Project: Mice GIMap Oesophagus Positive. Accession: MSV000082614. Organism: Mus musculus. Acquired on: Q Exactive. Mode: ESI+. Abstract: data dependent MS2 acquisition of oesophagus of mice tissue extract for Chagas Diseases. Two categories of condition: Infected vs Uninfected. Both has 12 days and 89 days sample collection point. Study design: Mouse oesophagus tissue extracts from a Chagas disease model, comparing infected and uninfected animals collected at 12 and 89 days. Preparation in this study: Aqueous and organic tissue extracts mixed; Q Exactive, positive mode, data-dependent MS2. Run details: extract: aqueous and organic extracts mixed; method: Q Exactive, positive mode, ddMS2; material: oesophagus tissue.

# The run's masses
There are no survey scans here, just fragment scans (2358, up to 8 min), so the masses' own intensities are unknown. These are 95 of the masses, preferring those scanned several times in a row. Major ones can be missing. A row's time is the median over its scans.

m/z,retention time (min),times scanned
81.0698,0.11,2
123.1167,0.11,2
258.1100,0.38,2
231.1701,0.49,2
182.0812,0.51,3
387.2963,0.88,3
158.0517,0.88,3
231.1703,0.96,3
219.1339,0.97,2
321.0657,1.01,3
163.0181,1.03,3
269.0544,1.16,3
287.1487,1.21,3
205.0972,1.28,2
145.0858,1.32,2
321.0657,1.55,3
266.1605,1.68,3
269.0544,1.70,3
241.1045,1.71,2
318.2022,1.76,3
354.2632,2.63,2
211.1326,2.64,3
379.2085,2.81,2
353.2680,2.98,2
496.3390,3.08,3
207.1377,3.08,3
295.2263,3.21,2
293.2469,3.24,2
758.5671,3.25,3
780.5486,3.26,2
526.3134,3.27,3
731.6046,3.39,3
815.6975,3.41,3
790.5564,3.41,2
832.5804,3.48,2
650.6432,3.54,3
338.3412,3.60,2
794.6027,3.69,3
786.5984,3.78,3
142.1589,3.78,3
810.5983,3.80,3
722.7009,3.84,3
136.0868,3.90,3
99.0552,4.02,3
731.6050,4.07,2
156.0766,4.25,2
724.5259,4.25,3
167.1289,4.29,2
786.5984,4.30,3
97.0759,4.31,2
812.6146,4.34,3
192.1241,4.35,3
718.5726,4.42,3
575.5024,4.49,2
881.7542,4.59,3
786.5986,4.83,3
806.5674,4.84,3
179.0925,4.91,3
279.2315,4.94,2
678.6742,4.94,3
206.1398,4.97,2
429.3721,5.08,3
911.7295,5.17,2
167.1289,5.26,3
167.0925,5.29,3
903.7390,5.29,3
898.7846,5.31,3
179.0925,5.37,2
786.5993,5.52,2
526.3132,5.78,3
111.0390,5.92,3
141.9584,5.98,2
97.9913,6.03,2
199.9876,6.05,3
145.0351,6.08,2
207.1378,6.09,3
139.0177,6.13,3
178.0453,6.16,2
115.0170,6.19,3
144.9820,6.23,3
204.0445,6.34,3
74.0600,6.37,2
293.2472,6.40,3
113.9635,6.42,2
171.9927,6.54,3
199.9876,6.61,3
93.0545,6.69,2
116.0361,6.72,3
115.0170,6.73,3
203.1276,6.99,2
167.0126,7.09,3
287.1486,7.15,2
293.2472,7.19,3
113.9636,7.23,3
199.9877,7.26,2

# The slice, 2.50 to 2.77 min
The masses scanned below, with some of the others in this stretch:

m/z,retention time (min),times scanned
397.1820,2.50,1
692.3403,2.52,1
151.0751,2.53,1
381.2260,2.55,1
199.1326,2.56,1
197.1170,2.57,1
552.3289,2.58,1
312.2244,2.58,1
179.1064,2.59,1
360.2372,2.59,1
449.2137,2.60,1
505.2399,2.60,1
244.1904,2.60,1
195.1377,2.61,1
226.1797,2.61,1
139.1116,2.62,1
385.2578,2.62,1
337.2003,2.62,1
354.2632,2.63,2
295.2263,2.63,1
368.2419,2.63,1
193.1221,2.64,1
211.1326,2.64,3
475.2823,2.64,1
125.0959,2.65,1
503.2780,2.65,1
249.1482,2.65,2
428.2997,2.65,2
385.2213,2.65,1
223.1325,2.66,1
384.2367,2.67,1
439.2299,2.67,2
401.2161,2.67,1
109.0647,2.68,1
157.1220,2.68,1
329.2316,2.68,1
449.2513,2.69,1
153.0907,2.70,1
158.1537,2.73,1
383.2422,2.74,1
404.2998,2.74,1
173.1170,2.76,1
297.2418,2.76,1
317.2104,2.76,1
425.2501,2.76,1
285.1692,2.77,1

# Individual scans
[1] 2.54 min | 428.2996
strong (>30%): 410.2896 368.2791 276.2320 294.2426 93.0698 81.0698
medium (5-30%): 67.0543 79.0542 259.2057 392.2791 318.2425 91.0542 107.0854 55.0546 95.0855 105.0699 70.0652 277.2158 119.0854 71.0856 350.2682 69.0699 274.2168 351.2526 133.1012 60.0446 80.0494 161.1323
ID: Composition C23H42NO6+; not identified further.
Annotated peaks:
  55.0546 = C4H7+
  60.0446 = C2H6NO+
  67.0543 = C5H7+
  69.0699 = C5H9+
  70.0652 = C4H8N+
  71.0856 = C5H11+
  79.0542 = C6H7+
  80.0494 = C5H6N+
  81.0698 = C6H9+
  91.0542 = C7H7+
  93.0698 = C7H9+
  95.0855 = C7H11+
  105.0699 = C8H9+
  107.0854 = C8H11+
  119.0854 = C9H11+
  133.1012 = C10H13+
  161.1323 = C12H17+
  276.2320 = C18H30NO+
  277.2158 = C18H29O2+
  294.2426 = C18H32NO2+
  318.2425 = C20H32NO2+
  350.2682 = C21H36NO3+
  351.2526 = C21H35O4+
  368.2791 = C21H38NO4+
  392.2791 = C23H38NO4+
  410.2896 = C23H40NO5+

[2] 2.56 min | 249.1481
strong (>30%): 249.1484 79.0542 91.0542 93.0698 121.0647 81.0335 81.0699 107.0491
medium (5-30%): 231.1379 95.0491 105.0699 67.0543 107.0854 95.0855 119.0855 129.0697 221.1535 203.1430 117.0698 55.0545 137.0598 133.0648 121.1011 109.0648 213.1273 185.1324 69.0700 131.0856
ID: Composition C15H21O3+; not identified further.
Annotated peaks:
  55.0545 = C4H7+
  67.0543 = C5H7+
  69.0700 = C5H9+
  79.0542 = C6H7+
  81.0335 = C5H5O+
  81.0699 = C6H9+
  91.0542 = C7H7+
  93.0698 = C7H9+
  95.0491 = C6H7O+
  95.0855 = C7H11+
  105.0699 = C8H9+
  107.0491 = C7H7O+
  107.0854 = C8H11+
  109.0648 = C7H9O+
  117.0698 = C9H9+
  119.0855 = C9H11+
  121.0647 = C8H9O+
  129.0697 = C10H9+
  131.0856 = C10H11+
  133.0648 = C9H9O+
  137.0598 = C8H9O2+
  185.1324 = C14H17+
  203.1430 = C14H19O+
  213.1273 = C15H17O+
  221.1535 = C14H21O2+
  231.1379 = C15H19O2+
  249.1484 = C15H21O3+ (precursor)

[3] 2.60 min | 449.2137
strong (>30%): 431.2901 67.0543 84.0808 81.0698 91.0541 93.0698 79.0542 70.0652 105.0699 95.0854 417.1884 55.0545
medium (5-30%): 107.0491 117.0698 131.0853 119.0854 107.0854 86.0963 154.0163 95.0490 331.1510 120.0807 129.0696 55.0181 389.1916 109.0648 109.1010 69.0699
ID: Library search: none. No confident formula. Precursor loses CH4O to 417.1884. Fragments with one fitting formula: 131.0853 C10H11+, 129.0696 C10H9+, 120.0807 C8H10N+, 119.0854 C9H11+, 117.0698 C9H9+, 109.1010 C8H13+, 109.0648 C7H9O+, 107.0854 C8H11+, 107.0491 C7H7O+, 105.0699 C8H9+, 95.0854 C7H11+, 95.0490 C6H7O+, 93.0698 C7H9+, 91.0541 C7H7+, 86.0963 C5H12N+, 84.0808 C5H10N+, 81.0698 C6H9+, 79.0542 C6H7+, 70.0652 C4H8N+, 69.0699 C5H9+, 67.0543 C5H7+, 55.0545 C4H7+, 55.0181 C3H3O+. Possible markers: 120.0807 (phenylalanine immonium), 91.0541 (benzyl or tropylium), 86.0963 (leucine or isoleucine immonium).

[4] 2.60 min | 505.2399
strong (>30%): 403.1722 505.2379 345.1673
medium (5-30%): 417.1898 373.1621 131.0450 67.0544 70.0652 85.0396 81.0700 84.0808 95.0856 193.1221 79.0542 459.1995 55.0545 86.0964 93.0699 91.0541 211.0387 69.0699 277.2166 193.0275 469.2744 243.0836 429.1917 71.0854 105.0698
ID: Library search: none. Tentative formulas, best first: C23H33N6O7+ 0.25. Precursor loses C2H6O to 459.1995. Fragments with one fitting formula: 105.0698 C8H9+, 95.0856 C7H11+, 93.0699 C7H9+, 91.0541 C7H7+, 86.0964 C5H12N+, 85.0396 C3H5N2O+, 84.0808 C5H10N+, 81.0700 C6H9+, 79.0542 C6H7+, 71.0854 C5H11+, 70.0652 C4H8N+, 69.0699 C5H9+, 67.0544 C5H7+, 55.0545 C4H7+. Possible markers: 70.0652 (proline immonium).

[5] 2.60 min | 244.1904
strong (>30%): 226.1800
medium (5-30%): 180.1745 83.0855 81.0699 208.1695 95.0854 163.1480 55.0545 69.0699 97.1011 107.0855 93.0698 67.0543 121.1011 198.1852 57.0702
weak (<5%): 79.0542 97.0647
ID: Likely formula C13H25NO3 ([M+H]+, ion C13H26NO3+). Class: Fatty Acyls.
Annotated peaks:
  55.0545 = C4H7+
  57.0702 = C4H9+
  67.0543 = C5H7+
  69.0699 = C5H9+
  79.0542 = C6H7+
  81.0699 = C6H9+
  83.0855 = C6H11+
  93.0698 = C7H9+
  95.0854 = C7H11+
  97.0647 = C6H9O+
  97.1011 = C7H13+
  107.0855 = C8H11+
  163.1480 = C12H19+
  180.1745 = C12H22N+
  198.1852 = C12H24NO+
  208.1695 = C13H22NO+
  226.1800 = C13H24NO2+
Ranked candidates for C13H25NO3 [M+H]+:
  13-amino-13-oxotridecanoic acid, NC(=O)CCCCCCCCCCCC(=O)O (in silico): 21%
  none of these: 79%

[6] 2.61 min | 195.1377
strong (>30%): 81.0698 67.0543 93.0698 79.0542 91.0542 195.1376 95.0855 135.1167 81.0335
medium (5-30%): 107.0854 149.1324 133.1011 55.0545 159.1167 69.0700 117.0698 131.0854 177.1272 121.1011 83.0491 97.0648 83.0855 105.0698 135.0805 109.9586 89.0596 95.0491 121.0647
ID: Composition C12H19O2+; not identified further.
Annotated peaks:
  55.0545 = C4H7+
  67.0543 = C5H7+
  69.0700 = C5H9+
  79.0542 = C6H7+
  81.0335 = C5H5O+
  81.0698 = C6H9+
  83.0491 = C5H7O+
  83.0855 = C6H11+
  91.0542 = C7H7+
  93.0698 = C7H9+
  95.0491 = C6H7O+
  95.0855 = C7H11+
  97.0648 = C6H9O+
  105.0698 = C8H9+
  107.0854 = C8H11+
  117.0698 = C9H9+
  121.0647 = C8H9O+
  131.0854 = C10H11+
  133.1011 = C10H13+
  135.0805 = C9H11O+
  135.1167 = C10H15+
  149.1324 = C11H17+
  159.1167 = C12H15+
  177.1272 = C12H17O+
  195.1376 = C12H19O2+ (precursor)

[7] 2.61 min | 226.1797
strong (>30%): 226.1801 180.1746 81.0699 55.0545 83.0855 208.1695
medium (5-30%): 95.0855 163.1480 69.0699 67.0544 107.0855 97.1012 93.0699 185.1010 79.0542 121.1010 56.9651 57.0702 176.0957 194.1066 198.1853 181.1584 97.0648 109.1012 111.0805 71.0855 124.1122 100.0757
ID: Comes out with scan 5, and together they fit one molecule, C13H25NO3, as [M+H]+ there and [M+H-H2O]+ here. The ion is then C13H24NO2+.
Annotated peaks:
  55.0545 = C4H7+
  57.0702 = C4H9+
  67.0544 = C5H7+
  69.0699 = C5H9+
  71.0855 = C5H11+
  79.0542 = C6H7+
  81.0699 = C6H9+
  83.0855 = C6H11+
  93.0699 = C7H9+
  95.0855 = C7H11+
  97.0648 = C6H9O+
  97.1012 = C7H13+
  100.0757 = C5H10NO+
  107.0855 = C8H11+
  109.1012 = C8H13+
  111.0805 = C7H11O+
  124.1122 = C8H14N+
  163.1480 = C12H19+
  180.1746 = C12H22N+
  181.1584 = C12H21O+
  226.1801 = C13H24NO2+ (precursor)

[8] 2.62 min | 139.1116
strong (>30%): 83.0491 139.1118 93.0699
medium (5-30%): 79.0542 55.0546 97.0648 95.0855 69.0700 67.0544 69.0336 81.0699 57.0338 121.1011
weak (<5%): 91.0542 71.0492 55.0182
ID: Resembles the [M+H]+ spectrum of Perillaldehyde (C=C(C)C1CC=C(C=O)CC1, m/z 151.1117); the precursor differs by -C. Ion C9H15O+, neutral C9H14O. The scaffold is a hypothesis.
Annotated peaks:
  55.0182 = C3H3O+
  55.0546 = C4H7+
  57.0338 = C3H5O+
  67.0544 = C5H7+
  69.0336 = C4H5O+
  69.0700 = C5H9+
  71.0492 = C4H7O+
  79.0542 = C6H7+
  81.0699 = C6H9+
  83.0491 = C5H7O+
  91.0542 = C7H7+
  93.0699 = C7H9+
  95.0855 = C7H11+
  97.0648 = C6H9O+
  139.1118 = C9H15O+ (precursor)

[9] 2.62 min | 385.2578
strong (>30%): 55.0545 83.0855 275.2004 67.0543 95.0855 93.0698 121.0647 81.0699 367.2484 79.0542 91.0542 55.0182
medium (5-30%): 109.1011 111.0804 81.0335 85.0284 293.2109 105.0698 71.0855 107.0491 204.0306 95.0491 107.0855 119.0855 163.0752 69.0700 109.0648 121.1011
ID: Composition C21H37O6+; not identified further.
Annotated peaks:
  55.0182 = C3H3O+
  55.0545 = C4H7+
  67.0543 = C5H7+
  69.0700 = C5H9+
  71.0855 = C5H11+
  79.0542 = C6H7+
  81.0335 = C5H5O+
  81.0699 = C6H9+
  83.0855 = C6H11+
  85.0284 = C4H5O2+
  91.0542 = C7H7+
  93.0698 = C7H9+
  95.0491 = C6H7O+
  95.0855 = C7H11+
  105.0698 = C8H9+
  107.0491 = C7H7O+
  107.0855 = C8H11+
  109.0648 = C7H9O+
  109.1011 = C8H13+
  111.0804 = C7H11O+
  119.0855 = C9H11+
  121.0647 = C8H9O+
  163.0752 = C10H11O2+
  275.2004 = C18H27O2+
  293.2109 = C18H29O3+
  367.2484 = C21H35O5+

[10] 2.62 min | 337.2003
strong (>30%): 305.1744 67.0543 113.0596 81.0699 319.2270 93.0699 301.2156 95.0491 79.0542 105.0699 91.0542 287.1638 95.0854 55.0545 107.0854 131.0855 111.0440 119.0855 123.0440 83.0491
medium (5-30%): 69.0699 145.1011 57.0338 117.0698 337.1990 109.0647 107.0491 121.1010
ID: Composition C19H29O5+; not identified further.
Annotated peaks:
  55.0545 = C4H7+
  57.0338 = C3H5O+
  67.0543 = C5H7+
  69.0699 = C5H9+
  79.0542 = C6H7+
  81.0699 = C6H9+
  83.0491 = C5H7O+
  91.0542 = C7H7+
  93.0699 = C7H9+
  95.0491 = C6H7O+
  95.0854 = C7H11+
  105.0699 = C8H9+
  107.0491 = C7H7O+
  107.0854 = C8H11+
  109.0647 = C7H9O+
  111.0440 = C6H7O2+
  113.0596 = C6H9O2+
  117.0698 = C9H9+
  119.0855 = C9H11+
  123.0440 = C7H7O2+
  131.0855 = C10H11+
  145.1011 = C11H13+
  287.1638 = C18H23O3+
  305.1744 = C18H25O4+
  337.1990 = C19H29O5+ (precursor)

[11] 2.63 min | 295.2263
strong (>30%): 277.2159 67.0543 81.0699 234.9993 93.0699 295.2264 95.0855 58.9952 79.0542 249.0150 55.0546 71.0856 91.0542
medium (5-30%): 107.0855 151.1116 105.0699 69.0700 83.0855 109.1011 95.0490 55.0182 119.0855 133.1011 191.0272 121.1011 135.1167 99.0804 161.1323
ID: Composition C18H31O3+; not identified further.
Annotated peaks:
  55.0182 = C3H3O+
  55.0546 = C4H7+
  67.0543 = C5H7+
  69.0700 = C5H9+
  71.0856 = C5H11+
  79.0542 = C6H7+
  81.0699 = C6H9+
  83.0855 = C6H11+
  91.0542 = C7H7+
  93.0699 = C7H9+
  95.0490 = C6H7O+
  95.0855 = C7H11+
  99.0804 = C6H11O+
  105.0699 = C8H9+
  107.0855 = C8H11+
  109.1011 = C8H13+
  119.0855 = C9H11+
  133.1011 = C10H13+
  135.1167 = C10H15+
  151.1116 = C10H15O+
  161.1323 = C12H17+
  277.2159 = C18H29O2+
  295.2264 = C18H31O3+ (precursor)

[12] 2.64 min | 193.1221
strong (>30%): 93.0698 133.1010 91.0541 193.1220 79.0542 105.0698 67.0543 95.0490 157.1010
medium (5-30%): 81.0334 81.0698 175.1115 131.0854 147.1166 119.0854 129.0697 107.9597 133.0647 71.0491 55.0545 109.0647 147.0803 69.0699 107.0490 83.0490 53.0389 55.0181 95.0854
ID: Composition C12H17O2+; not identified further.
Annotated peaks:
  53.0389 = C4H5+
  55.0181 = C3H3O+
  55.0545 = C4H7+
  67.0543 = C5H7+
  69.0699 = C5H9+
  71.0491 = C4H7O+
  79.0542 = C6H7+
  81.0334 = C5H5O+
  81.0698 = C6H9+
  83.0490 = C5H7O+
  91.0541 = C7H7+
  93.0698 = C7H9+
  95.0490 = C6H7O+
  95.0854 = C7H11+
  105.0698 = C8H9+
  107.0490 = C7H7O+
  109.0647 = C7H9O+
  119.0854 = C9H11+
  129.0697 = C10H9+
  131.0854 = C10H11+
  133.0647 = C9H9O+
  133.1010 = C10H13+
  147.0803 = C10H11O+
  147.1166 = C11H15+
  157.1010 = C12H13+
  175.1115 = C12H15O+
  193.1220 = C12H17O2+ (precursor)

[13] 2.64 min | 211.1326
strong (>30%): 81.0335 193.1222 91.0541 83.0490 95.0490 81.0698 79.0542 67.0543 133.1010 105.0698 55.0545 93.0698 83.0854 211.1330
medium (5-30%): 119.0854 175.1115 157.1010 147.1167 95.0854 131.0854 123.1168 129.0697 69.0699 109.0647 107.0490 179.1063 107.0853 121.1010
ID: Composition C12H19O3+; not identified further.
Annotated peaks:
  55.0545 = C4H7+
  67.0543 = C5H7+
  69.0699 = C5H9+
  79.0542 = C6H7+
  81.0335 = C5H5O+
  81.0698 = C6H9+
  83.0490 = C5H7O+
  83.0854 = C6H11+
  91.0541 = C7H7+
  93.0698 = C7H9+
  95.0490 = C6H7O+
  95.0854 = C7H11+
  105.0698 = C8H9+
  107.0490 = C7H7O+
  107.0853 = C8H11+
  109.0647 = C7H9O+
  119.0854 = C9H11+
  123.1168 = C9H15+
  129.0697 = C10H9+
  131.0854 = C10H11+
  133.1010 = C10H13+
  147.1167 = C11H15+
  157.1010 = C12H13+
  175.1115 = C12H15O+
  179.1063 = C11H15O2+
  193.1222 = C12H17O2+
  211.1330 = C12H19O3+ (precursor)

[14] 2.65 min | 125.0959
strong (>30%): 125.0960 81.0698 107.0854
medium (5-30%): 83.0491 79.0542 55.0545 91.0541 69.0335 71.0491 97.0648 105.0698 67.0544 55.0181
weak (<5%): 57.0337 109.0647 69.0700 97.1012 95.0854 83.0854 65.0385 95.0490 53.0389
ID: Composition C8H13O+; not identified further.
Annotated peaks:
  53.0389 = C4H5+
  55.0181 = C3H3O+
  55.0545 = C4H7+
  57.0337 = C3H5O+
  65.0385 = C5H5+
  67.0544 = C5H7+
  69.0335 = C4H5O+
  69.0700 = C5H9+
  71.0491 = C4H7O+
  79.0542 = C6H7+
  81.0698 = C6H9+
  83.0491 = C5H7O+
  83.0854 = C6H11+
  91.0541 = C7H7+
  95.0490 = C6H7O+
  95.0854 = C7H11+
  97.0648 = C6H9O+
  97.1012 = C7H13+
  107.0854 = C8H11+
  109.0647 = C7H9O+
  125.0960 = C8H13O+ (precursor)

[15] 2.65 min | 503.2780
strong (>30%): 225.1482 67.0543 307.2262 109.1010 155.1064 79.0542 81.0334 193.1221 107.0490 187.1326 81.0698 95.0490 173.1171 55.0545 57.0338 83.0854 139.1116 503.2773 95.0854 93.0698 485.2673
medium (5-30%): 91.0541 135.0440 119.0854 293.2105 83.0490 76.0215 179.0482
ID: Tentative composition C24H43N2O7S+.
Annotated peaks:
  55.0545 = C4H7+
  57.0338 = C3H5O+
  67.0543 = C5H7+
  76.0215 = C2H6NS+
  79.0542 = C6H7+
  81.0334 = C5H5O+
  81.0698 = C6H9+
  83.0490 = C5H7O+
  83.0854 = C6H11+
  91.0541 = C7H7+
  93.0698 = C7H9+
  95.0490 = C6H7O+
  95.0854 = C7H11+
  107.0490 = C7H7O+
  109.1010 = C8H13+
  119.0854 = C9H11+
  135.0440 = C8H7O2+
  139.1116 = C9H15O+
  155.1064 = C9H15O2+
  173.1171 = C9H17O3+
  187.1326 = C10H19O3+
  193.1221 = C12H17O2+
  225.1482 = C13H21O3+
  293.2105 = C18H29O3+
  307.2262 = C19H31O3+
  485.2673 = C24H41N2O6S+
  503.2773 = C24H43N2O7S+ (precursor)

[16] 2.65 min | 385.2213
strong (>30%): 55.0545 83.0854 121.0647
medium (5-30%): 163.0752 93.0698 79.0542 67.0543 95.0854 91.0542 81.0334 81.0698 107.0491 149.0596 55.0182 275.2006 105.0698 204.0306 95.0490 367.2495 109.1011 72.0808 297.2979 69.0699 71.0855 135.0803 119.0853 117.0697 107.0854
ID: Tentative composition C20H33O7+.
Annotated peaks:
  55.0182 = C3H3O+
  55.0545 = C4H7+
  67.0543 = C5H7+
  69.0699 = C5H9+
  71.0855 = C5H11+
  79.0542 = C6H7+
  81.0334 = C5H5O+
  81.0698 = C6H9+
  83.0854 = C6H11+
  91.0542 = C7H7+
  93.0698 = C7H9+
  95.0490 = C6H7O+
  95.0854 = C7H11+
  105.0698 = C8H9+
  107.0491 = C7H7O+
  107.0854 = C8H11+
  109.1011 = C8H13+
  117.0697 = C9H9+
  119.0853 = C9H11+
  121.0647 = C8H9O+
  135.0803 = C9H11O+
  149.0596 = C9H9O2+
  163.0752 = C10H11O2+
  275.2006 = C18H27O2+

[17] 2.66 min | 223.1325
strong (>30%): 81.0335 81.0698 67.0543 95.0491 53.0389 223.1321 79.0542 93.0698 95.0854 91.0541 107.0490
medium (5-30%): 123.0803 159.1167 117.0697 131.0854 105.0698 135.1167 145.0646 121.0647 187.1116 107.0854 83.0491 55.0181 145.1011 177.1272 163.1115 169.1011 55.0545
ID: Composition C13H19O3+; not identified further.
Annotated peaks:
  53.0389 = C4H5+
  55.0181 = C3H3O+
  55.0545 = C4H7+
  67.0543 = C5H7+
  79.0542 = C6H7+
  81.0335 = C5H5O+
  81.0698 = C6H9+
  83.0491 = C5H7O+
  91.0541 = C7H7+
  93.0698 = C7H9+
  95.0491 = C6H7O+
  95.0854 = C7H11+
  105.0698 = C8H9+
  107.0490 = C7H7O+
  107.0854 = C8H11+
  117.0697 = C9H9+
  121.0647 = C8H9O+
  123.0803 = C8H11O+
  131.0854 = C10H11+
  135.1167 = C10H15+
  145.0646 = C10H9O+
  145.1011 = C11H13+
  159.1167 = C12H15+
  163.1115 = C11H15O+
  169.1011 = C13H13+
  177.1272 = C12H17O+
  187.1116 = C13H15O+
  223.1321 = C13H19O3+ (precursor)

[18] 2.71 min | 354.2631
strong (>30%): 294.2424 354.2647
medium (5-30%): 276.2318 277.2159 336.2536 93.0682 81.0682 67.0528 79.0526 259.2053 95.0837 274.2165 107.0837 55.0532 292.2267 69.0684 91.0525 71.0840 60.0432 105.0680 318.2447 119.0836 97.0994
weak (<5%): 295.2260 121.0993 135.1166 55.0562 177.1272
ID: Composition C20H36NO4+; not identified further. This ion alone may not settle the call.
Annotated peaks:
  55.0532 = C4H7+
  135.1166 = C10H15+
  177.1272 = C12H17O+
  259.2053 = C18H27O+
  274.2165 = C18H28NO+
  276.2318 = C18H30NO+
  277.2159 = C18H29O2+
  292.2267 = C18H30NO2+
  294.2424 = C18H32NO2+
  295.2260 = C18H31O3+
  336.2536 = C20H34NO3+
  354.2647 = C20H36NO4+ (precursor)

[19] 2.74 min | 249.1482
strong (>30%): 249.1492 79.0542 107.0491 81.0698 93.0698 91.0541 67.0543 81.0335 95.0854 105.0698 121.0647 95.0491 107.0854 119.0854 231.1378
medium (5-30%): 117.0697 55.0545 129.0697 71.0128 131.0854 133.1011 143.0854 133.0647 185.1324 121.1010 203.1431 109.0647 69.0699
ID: Composition C15H21O3+; not identified further.
Annotated peaks:
  55.0545 = C4H7+
  67.0543 = C5H7+
  69.0699 = C5H9+
  71.0128 = C3H3O2+
  79.0542 = C6H7+
  81.0335 = C5H5O+
  81.0698 = C6H9+
  91.0541 = C7H7+
  93.0698 = C7H9+
  95.0491 = C6H7O+
  95.0854 = C7H11+
  105.0698 = C8H9+
  107.0491 = C7H7O+
  107.0854 = C8H11+
  109.0647 = C7H9O+
  117.0697 = C9H9+
  119.0854 = C9H11+
  121.0647 = C8H9O+
  129.0697 = C10H9+
  131.0854 = C10H11+
  133.0647 = C9H9O+
  133.1011 = C10H13+
  143.0854 = C11H11+
  185.1324 = C14H17+
  203.1431 = C14H19O+
  231.1378 = C15H19O2+
  249.1492 = C15H21O3+ (precursor)

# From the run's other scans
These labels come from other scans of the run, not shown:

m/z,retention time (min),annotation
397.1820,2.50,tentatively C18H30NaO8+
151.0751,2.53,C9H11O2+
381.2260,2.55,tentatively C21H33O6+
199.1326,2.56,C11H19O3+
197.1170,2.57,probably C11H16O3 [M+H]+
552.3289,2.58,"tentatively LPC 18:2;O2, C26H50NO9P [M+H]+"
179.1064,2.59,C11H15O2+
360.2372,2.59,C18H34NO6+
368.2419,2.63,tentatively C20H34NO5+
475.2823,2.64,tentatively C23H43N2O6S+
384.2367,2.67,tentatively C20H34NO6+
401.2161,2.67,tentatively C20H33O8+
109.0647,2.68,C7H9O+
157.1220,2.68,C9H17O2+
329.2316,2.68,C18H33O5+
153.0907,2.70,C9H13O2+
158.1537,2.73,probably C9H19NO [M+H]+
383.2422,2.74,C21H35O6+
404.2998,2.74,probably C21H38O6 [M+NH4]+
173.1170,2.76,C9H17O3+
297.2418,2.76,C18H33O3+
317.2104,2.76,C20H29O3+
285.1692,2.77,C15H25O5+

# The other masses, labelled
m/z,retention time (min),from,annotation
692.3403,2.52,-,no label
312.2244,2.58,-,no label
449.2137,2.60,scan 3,no label
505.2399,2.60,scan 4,no label
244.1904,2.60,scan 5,probably C13H25NO3 [M+H]+
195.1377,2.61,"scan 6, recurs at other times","C12H19O2+ (perhaps background, or a peak's tail)"
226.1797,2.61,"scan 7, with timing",probably [M+H-H2O]+ of the molecule that gives 244.1904 (C13H25NO3)
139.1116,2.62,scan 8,probably C9H14O [M+H]+
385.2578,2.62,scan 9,C21H37O6+
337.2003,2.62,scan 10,C19H29O5+
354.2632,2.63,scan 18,probably C20H36NO4+
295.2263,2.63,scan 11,C18H31O3+
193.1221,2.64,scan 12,C12H17O2+
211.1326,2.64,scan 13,C12H19O3+
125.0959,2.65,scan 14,C8H13O+
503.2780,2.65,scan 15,tentatively C24H43N2O7S+
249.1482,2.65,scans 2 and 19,C15H21O3+
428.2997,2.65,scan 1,C23H42NO6+
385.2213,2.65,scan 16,tentatively C20H33O7+
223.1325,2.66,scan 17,C13H19O3+
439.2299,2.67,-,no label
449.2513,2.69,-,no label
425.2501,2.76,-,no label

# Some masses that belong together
- At 2.60 min, 2 masses probably come from one molecule, C13H25NO3: 244.1904 [M+H]+ and 226.1797 [M+H-H2O]+.